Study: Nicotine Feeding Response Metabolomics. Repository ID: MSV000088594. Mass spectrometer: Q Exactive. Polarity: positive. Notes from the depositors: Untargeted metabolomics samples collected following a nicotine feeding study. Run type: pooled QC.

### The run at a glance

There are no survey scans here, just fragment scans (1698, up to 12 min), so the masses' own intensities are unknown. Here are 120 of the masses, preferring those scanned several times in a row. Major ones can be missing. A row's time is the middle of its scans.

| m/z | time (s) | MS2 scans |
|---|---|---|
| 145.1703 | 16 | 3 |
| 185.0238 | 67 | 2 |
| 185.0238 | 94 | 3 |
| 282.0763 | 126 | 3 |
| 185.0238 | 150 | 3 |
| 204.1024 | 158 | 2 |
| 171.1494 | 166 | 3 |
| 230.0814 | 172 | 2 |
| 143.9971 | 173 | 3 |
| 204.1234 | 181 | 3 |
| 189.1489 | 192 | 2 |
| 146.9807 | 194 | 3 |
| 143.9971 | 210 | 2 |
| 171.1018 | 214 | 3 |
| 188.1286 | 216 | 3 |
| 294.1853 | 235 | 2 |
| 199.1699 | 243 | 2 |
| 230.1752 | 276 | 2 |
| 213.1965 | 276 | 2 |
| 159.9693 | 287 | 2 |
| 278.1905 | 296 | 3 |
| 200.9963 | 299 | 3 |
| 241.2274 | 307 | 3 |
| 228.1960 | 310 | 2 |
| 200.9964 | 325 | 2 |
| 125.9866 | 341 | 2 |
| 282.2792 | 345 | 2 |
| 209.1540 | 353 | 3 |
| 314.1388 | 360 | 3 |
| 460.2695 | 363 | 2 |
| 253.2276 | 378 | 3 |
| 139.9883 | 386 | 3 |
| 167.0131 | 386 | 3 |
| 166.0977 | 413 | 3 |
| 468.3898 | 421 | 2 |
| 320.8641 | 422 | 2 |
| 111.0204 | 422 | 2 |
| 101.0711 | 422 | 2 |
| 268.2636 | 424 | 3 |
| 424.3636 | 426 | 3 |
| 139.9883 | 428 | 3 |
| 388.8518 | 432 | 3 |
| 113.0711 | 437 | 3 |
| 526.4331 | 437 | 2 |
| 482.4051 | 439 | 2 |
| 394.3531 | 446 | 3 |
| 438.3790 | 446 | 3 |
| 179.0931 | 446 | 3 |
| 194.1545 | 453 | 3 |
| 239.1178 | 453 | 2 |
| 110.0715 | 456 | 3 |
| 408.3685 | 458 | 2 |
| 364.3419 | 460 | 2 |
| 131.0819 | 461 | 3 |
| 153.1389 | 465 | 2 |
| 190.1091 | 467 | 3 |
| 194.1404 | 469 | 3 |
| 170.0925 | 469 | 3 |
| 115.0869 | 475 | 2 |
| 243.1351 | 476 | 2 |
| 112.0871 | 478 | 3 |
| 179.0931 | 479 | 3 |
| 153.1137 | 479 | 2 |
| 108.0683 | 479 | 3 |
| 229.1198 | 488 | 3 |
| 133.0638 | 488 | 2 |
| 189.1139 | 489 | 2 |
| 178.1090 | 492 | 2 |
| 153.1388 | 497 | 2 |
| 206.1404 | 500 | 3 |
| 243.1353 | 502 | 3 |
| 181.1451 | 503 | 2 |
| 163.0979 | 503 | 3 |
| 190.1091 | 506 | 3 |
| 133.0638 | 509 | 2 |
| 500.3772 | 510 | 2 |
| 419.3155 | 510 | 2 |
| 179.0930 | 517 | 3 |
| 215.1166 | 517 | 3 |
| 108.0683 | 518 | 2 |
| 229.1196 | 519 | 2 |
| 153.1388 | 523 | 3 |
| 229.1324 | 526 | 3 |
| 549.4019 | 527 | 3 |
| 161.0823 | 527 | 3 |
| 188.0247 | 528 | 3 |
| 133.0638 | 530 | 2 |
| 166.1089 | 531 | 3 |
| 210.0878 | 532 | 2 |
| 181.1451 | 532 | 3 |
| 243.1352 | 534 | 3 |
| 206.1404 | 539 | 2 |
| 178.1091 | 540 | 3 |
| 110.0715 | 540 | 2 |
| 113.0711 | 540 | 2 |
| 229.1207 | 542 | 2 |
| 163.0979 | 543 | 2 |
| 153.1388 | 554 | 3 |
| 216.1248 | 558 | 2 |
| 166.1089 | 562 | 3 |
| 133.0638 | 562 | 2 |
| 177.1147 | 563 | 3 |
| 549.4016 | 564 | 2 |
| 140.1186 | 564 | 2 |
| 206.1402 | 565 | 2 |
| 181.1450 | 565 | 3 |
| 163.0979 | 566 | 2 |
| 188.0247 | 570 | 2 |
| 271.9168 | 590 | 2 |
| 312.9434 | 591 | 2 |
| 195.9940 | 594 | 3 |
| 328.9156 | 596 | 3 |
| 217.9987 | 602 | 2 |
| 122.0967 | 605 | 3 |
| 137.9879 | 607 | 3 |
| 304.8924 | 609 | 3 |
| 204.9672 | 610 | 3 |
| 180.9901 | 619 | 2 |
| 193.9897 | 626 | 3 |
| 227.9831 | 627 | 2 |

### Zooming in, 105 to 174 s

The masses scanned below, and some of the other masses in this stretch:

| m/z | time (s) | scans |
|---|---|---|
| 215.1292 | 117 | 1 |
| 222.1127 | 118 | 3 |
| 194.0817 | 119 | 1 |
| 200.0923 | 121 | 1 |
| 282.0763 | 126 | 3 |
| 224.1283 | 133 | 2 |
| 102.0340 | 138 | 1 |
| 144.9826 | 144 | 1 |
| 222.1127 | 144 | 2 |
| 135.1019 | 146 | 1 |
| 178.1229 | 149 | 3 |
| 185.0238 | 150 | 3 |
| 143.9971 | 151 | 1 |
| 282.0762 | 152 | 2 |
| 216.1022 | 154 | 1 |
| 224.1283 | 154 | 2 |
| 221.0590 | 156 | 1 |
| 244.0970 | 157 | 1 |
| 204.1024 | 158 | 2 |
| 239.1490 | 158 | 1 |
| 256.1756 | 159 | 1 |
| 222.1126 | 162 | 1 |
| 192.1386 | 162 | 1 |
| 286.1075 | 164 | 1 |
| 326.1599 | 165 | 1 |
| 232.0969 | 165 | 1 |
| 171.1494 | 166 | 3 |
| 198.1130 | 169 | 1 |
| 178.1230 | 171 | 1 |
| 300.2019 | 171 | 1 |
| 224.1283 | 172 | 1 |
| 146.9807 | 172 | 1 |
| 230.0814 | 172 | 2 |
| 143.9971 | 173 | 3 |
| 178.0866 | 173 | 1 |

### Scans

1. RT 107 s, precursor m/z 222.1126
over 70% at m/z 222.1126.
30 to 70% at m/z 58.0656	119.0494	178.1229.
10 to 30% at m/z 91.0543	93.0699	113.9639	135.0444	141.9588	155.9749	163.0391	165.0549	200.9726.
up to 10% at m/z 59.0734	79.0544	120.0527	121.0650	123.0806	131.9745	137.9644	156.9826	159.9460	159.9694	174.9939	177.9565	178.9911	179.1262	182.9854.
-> The ion is C12H16NO3+.
Fragment ions:
- 58.0656: C3H8N+
- 79.0544: C6H7+
- 91.0543: C7H7+
- 93.0699: C7H9+
- 119.0494: C8H7O+
- 121.0650: C8H9O+
- 123.0806: C8H11O+
- 135.0444: C8H7O2+
- 163.0391: C9H7O3+
- 165.0549: C9H9O3+
- 178.1229: C11H16NO+
- 222.1126: C12H16NO3+ (precursor)

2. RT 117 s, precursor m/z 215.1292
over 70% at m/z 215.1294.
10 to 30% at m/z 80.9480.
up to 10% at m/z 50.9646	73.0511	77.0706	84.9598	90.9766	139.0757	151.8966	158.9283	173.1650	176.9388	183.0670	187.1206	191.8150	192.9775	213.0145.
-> Reads as inorganic or metal-containing ion.

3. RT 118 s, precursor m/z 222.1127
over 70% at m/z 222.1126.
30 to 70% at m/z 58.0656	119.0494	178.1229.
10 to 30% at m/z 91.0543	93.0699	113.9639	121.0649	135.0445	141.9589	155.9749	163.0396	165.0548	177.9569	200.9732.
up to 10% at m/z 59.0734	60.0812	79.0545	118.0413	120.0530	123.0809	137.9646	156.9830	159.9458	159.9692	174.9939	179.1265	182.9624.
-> The ion is C12H16NO3+.
Fragment ions:
- 58.0656: C3H8N+
- 60.0812: C3H10N+
- 79.0545: C6H7+
- 91.0543: C7H7+
- 93.0699: C7H9+
- 119.0494: C8H7O+
- 121.0649: C8H9O+
- 123.0809: C8H11O+
- 135.0445: C8H7O2+
- 163.0396: C9H7O3+
- 165.0548: C9H9O3+
- 178.1229: C11H16NO+
- 222.1126: C12H16NO3+ (precursor)

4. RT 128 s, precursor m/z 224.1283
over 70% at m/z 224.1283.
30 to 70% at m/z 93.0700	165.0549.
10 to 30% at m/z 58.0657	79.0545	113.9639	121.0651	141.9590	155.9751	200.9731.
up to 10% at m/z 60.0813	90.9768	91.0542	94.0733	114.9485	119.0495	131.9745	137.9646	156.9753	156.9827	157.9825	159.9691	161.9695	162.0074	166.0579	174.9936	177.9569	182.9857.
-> The ion is C12H18NO3+.
Fragment ions:
- 58.0657: C3H8N+
- 60.0813: C3H10N+
- 79.0545: C6H7+
- 91.0542: C7H7+
- 93.0700: C7H9+
- 119.0495: C8H7O+
- 121.0651: C8H9O+
- 165.0549: C9H9O3+
- 224.1283: C12H18NO3+ (precursor)

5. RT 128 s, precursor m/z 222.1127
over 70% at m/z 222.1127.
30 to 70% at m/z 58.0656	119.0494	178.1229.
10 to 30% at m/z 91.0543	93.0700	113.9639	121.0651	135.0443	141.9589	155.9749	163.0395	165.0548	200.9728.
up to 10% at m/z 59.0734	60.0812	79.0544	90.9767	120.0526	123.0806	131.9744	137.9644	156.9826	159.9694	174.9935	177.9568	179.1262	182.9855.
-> The ion is C12H16NO3+.
Fragment ions:
- 58.0656: C3H8N+
- 60.0812: C3H10N+
- 79.0544: C6H7+
- 91.0543: C7H7+
- 93.0700: C7H9+
- 119.0494: C8H7O+
- 121.0651: C8H9O+
- 123.0806: C8H11O+
- 135.0443: C8H7O2+
- 163.0395: C9H7O3+
- 165.0548: C9H9O3+
- 178.1229: C11H16NO+
- 222.1127: C12H16NO3+ (precursor)

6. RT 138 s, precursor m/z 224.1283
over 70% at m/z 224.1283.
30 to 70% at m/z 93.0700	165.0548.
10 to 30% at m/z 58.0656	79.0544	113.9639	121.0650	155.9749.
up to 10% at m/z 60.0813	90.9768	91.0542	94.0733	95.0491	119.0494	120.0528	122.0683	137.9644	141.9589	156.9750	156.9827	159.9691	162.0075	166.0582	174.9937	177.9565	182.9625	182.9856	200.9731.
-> The ion is C12H18NO3+.
Fragment ions:
- 58.0656: C3H8N+
- 60.0813: C3H10N+
- 79.0544: C6H7+
- 91.0542: C7H7+
- 93.0700: C7H9+
- 95.0491: C6H7O+
- 119.0494: C8H7O+
- 121.0650: C8H9O+
- 165.0548: C9H9O3+
- 224.1283: C12H18NO3+ (precursor)

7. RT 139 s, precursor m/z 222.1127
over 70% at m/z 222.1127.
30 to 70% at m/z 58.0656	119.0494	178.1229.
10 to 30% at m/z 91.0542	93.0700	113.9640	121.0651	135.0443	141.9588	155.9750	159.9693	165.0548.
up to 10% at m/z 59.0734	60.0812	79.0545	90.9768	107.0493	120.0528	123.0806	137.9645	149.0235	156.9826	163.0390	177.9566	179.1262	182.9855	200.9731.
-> The ion is C12H16NO3+.
Fragment ions:
- 58.0656: C3H8N+
- 60.0812: C3H10N+
- 79.0545: C6H7+
- 91.0542: C7H7+
- 93.0700: C7H9+
- 119.0494: C8H7O+
- 121.0651: C8H9O+
- 123.0806: C8H11O+
- 135.0443: C8H7O2+
- 149.0235: C8H5O3+
- 163.0390: C9H7O3+
- 165.0548: C9H9O3+
- 178.1229: C11H16NO+
- 222.1127: C12H16NO3+ (precursor)

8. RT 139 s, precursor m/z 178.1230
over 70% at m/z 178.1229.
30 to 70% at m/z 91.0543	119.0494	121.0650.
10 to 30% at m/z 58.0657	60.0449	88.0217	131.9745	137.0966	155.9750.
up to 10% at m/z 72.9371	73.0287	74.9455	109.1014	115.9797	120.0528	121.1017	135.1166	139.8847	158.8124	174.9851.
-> The ion is C11H16NO+.
Fragment ions:
- 58.0657: C3H8N+
- 60.0449: C2H6NO+
- 91.0543: C7H7+
- 109.1014: C8H13+
- 119.0494: C8H7O+
- 121.0650: C8H9O+
- 121.1017: C9H13+
- 135.1166: C10H15+
- 137.0966: C9H13O+
- 178.1229: C11H16NO+ (precursor)

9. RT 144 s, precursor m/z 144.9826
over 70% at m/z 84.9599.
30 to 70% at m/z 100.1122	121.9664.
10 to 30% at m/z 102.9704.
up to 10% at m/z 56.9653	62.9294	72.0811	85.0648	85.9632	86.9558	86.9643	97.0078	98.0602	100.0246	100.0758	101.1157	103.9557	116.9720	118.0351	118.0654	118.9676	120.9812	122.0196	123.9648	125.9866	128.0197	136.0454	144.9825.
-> Reads as inorganic or metal-containing ion.

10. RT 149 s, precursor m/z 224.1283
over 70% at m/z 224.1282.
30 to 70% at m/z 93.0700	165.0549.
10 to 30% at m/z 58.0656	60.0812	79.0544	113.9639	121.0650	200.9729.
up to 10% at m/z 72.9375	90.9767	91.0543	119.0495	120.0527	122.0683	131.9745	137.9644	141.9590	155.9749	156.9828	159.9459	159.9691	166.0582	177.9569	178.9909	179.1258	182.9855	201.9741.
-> The ion is C12H18NO3+.
Fragment ions:
- 58.0656: C3H8N+
- 60.0812: C3H10N+
- 79.0544: C6H7+
- 91.0543: C7H7+
- 93.0700: C7H9+
- 119.0495: C8H7O+
- 121.0650: C8H9O+
- 165.0549: C9H9O3+
- 224.1282: C12H18NO3+ (precursor)

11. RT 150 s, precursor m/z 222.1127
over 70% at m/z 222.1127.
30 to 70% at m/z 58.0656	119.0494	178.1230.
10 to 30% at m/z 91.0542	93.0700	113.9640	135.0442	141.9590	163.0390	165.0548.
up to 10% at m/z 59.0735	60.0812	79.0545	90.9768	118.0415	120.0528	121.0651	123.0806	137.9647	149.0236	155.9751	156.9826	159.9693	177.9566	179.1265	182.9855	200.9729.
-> The ion is C12H16NO3+.
Fragment ions:
- 58.0656: C3H8N+
- 60.0812: C3H10N+
- 79.0545: C6H7+
- 91.0542: C7H7+
- 93.0700: C7H9+
- 119.0494: C8H7O+
- 121.0651: C8H9O+
- 123.0806: C8H11O+
- 135.0442: C8H7O2+
- 149.0236: C8H5O3+
- 163.0390: C9H7O3+
- 165.0548: C9H9O3+
- 178.1230: C11H16NO+
- 222.1127: C12H16NO3+ (precursor)

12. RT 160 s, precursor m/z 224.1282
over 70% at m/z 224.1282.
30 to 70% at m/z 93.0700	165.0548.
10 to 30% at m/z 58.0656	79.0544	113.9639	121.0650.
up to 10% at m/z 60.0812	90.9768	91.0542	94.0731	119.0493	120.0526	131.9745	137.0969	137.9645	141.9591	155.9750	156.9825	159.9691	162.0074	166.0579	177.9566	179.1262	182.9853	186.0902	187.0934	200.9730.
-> The ion is C12H18NO3+.
Fragment ions:
- 58.0656: C3H8N+
- 60.0812: C3H10N+
- 79.0544: C6H7+
- 91.0542: C7H7+
- 93.0700: C7H9+
- 119.0493: C8H7O+
- 121.0650: C8H9O+
- 137.0969: C9H13O+
- 165.0548: C9H9O3+
- 224.1282: C12H18NO3+ (precursor)

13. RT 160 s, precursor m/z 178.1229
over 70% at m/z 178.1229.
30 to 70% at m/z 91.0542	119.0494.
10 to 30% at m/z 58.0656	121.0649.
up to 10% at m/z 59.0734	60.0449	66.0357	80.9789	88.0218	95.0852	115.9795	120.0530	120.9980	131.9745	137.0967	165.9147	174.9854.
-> The ion is C11H16NO+.
Fragment ions:
- 58.0656: C3H8N+
- 60.0449: C2H6NO+
- 91.0542: C7H7+
- 95.0852: C7H11+
- 119.0494: C8H7O+
- 121.0649: C8H9O+
- 137.0967: C9H13O+
- 178.1229: C11H16NO+ (precursor)
Chance of each structure for C11H16NO [M]+:
- (3-formylphenyl)methyl-trimethylazanium, C[N+](C)(C)Cc1cccc(C=O)c1: 0.17
- (2-formylphenyl)methyl-trimethylazanium, C[N+](C)(C)Cc1ccccc1C=O: 0.17
- trimethyl(phenacyl)azanium, C[N+](C)(C)CC(=O)c1ccccc1: 0.16
- (4-formylphenyl)methyl-trimethylazanium, C[N+](C)(C)Cc1ccc(C=O)cc1: 0.04
- none of these: 0.46

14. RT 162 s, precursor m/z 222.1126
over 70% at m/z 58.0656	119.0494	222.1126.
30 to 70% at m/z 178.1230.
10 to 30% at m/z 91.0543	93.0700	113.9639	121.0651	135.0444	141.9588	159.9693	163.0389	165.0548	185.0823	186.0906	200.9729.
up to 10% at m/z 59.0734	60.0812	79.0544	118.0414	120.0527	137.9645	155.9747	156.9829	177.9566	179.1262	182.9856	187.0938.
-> The ion is C12H16NO3+.
Fragment ions:
- 58.0656: C3H8N+
- 60.0812: C3H10N+
- 79.0544: C6H7+
- 91.0543: C7H7+
- 93.0700: C7H9+
- 119.0494: C8H7O+
- 121.0651: C8H9O+
- 135.0444: C8H7O2+
- 163.0389: C9H7O3+
- 165.0548: C9H9O3+
- 178.1230: C11H16NO+
- 222.1126: C12H16NO3+ (precursor)

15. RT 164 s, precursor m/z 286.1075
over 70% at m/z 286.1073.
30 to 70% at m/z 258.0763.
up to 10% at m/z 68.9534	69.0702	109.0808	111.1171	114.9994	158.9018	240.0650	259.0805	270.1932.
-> Ion formula probably C16H16NO4+.
Fragment ions:
- 69.0702: C5H9+
- 240.0650: C14H10NO3+
- 258.0763: C14H12NO4+
- 286.1073: C16H16NO4+ (precursor)

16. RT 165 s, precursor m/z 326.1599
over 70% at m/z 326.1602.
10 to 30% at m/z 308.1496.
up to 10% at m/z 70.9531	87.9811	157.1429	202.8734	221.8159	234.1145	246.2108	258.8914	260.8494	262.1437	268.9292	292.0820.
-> Ion formula probably C16H24NO6+.

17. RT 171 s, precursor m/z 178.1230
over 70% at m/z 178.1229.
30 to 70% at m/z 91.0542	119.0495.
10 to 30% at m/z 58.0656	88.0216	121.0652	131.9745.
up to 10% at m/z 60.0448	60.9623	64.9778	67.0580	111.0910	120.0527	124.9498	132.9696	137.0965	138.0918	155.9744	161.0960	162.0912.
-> The ion is C11H16NO+.
Fragment ions:
- 58.0656: C3H8N+
- 60.0448: C2H6NO+
- 91.0542: C7H7+
- 119.0495: C8H7O+
- 121.0652: C8H9O+
- 137.0965: C9H13O+
- 138.0918: C8H12NO+
- 161.0960: C11H13O+
- 162.0912: C10H12NO+
- 178.1229: C11H16NO+ (precursor)

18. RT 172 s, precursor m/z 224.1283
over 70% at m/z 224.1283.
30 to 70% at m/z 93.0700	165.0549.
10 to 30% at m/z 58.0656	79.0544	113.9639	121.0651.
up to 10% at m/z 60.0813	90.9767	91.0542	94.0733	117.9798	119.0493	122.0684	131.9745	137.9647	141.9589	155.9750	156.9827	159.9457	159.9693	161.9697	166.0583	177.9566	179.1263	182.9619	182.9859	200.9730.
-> The ion is C12H18NO3+.
Fragment ions:
- 58.0656: C3H8N+
- 60.0813: C3H10N+
- 79.0544: C6H7+
- 91.0542: C7H7+
- 93.0700: C7H9+
- 119.0493: C8H7O+
- 121.0651: C8H9O+
- 165.0549: C9H9O3+
- 224.1283: C12H18NO3+ (precursor)

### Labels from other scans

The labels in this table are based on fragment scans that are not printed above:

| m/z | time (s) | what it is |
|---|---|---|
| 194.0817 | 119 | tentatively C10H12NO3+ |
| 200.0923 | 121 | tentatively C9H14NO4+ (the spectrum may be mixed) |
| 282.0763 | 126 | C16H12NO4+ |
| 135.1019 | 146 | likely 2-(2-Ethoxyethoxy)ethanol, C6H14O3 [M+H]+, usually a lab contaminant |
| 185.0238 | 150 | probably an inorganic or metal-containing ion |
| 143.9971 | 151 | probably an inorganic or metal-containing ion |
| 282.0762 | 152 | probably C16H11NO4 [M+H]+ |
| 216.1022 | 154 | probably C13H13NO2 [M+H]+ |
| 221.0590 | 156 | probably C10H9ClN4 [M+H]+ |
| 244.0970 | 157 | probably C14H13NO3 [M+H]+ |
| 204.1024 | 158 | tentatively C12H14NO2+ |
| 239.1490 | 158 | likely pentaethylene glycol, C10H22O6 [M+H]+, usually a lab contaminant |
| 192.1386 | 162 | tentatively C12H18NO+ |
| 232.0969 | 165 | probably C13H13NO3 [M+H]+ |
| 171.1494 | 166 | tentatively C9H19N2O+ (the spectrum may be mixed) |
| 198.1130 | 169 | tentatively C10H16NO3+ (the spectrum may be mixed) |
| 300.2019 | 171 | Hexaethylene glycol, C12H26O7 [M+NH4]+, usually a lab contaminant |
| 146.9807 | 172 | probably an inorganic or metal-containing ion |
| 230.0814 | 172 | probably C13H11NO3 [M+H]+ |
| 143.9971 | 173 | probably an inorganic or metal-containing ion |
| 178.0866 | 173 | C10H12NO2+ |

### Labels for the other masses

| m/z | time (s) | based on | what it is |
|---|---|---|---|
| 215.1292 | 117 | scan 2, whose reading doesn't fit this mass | unassigned |
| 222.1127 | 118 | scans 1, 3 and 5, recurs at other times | C12H16NO3+ (perhaps background, or a peak's tail) |
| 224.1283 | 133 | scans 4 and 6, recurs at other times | C12H18NO3+ (perhaps background, or a peak's tail) |
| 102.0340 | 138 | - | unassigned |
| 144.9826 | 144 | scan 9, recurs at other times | probably an inorganic or metal-containing ion (perhaps background, or a peak's tail) |
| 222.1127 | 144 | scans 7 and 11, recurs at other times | C12H16NO3+ (perhaps background, or a peak's tail) |
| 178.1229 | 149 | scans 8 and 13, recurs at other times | C11H16NO+ (perhaps background, or a peak's tail) |
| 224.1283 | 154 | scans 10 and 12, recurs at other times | C12H18NO3+ (perhaps background, or a peak's tail) |
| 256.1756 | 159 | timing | probably [M+NH4]+ of the molecule that gives 239.1490 (likely pentaethylene glycol), usually a lab contaminant |
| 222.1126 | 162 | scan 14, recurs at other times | C12H16NO3+ (perhaps background, or a peak's tail) |
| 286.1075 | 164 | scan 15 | tentatively C16H16NO4+ |
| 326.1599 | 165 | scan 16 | tentatively C16H24NO6+ |
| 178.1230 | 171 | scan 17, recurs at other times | C11H16NO+ (perhaps background, or a peak's tail) |
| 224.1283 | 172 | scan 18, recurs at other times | C12H18NO3+ (perhaps background, or a peak's tail) |

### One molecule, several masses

- At 158 s, 2 masses probably come from one molecule, likely pentaethylene glycol (C10H22O6), usually a lab contaminant: 239.1490 [M+H]+ and 256.1756 [M+NH4]+.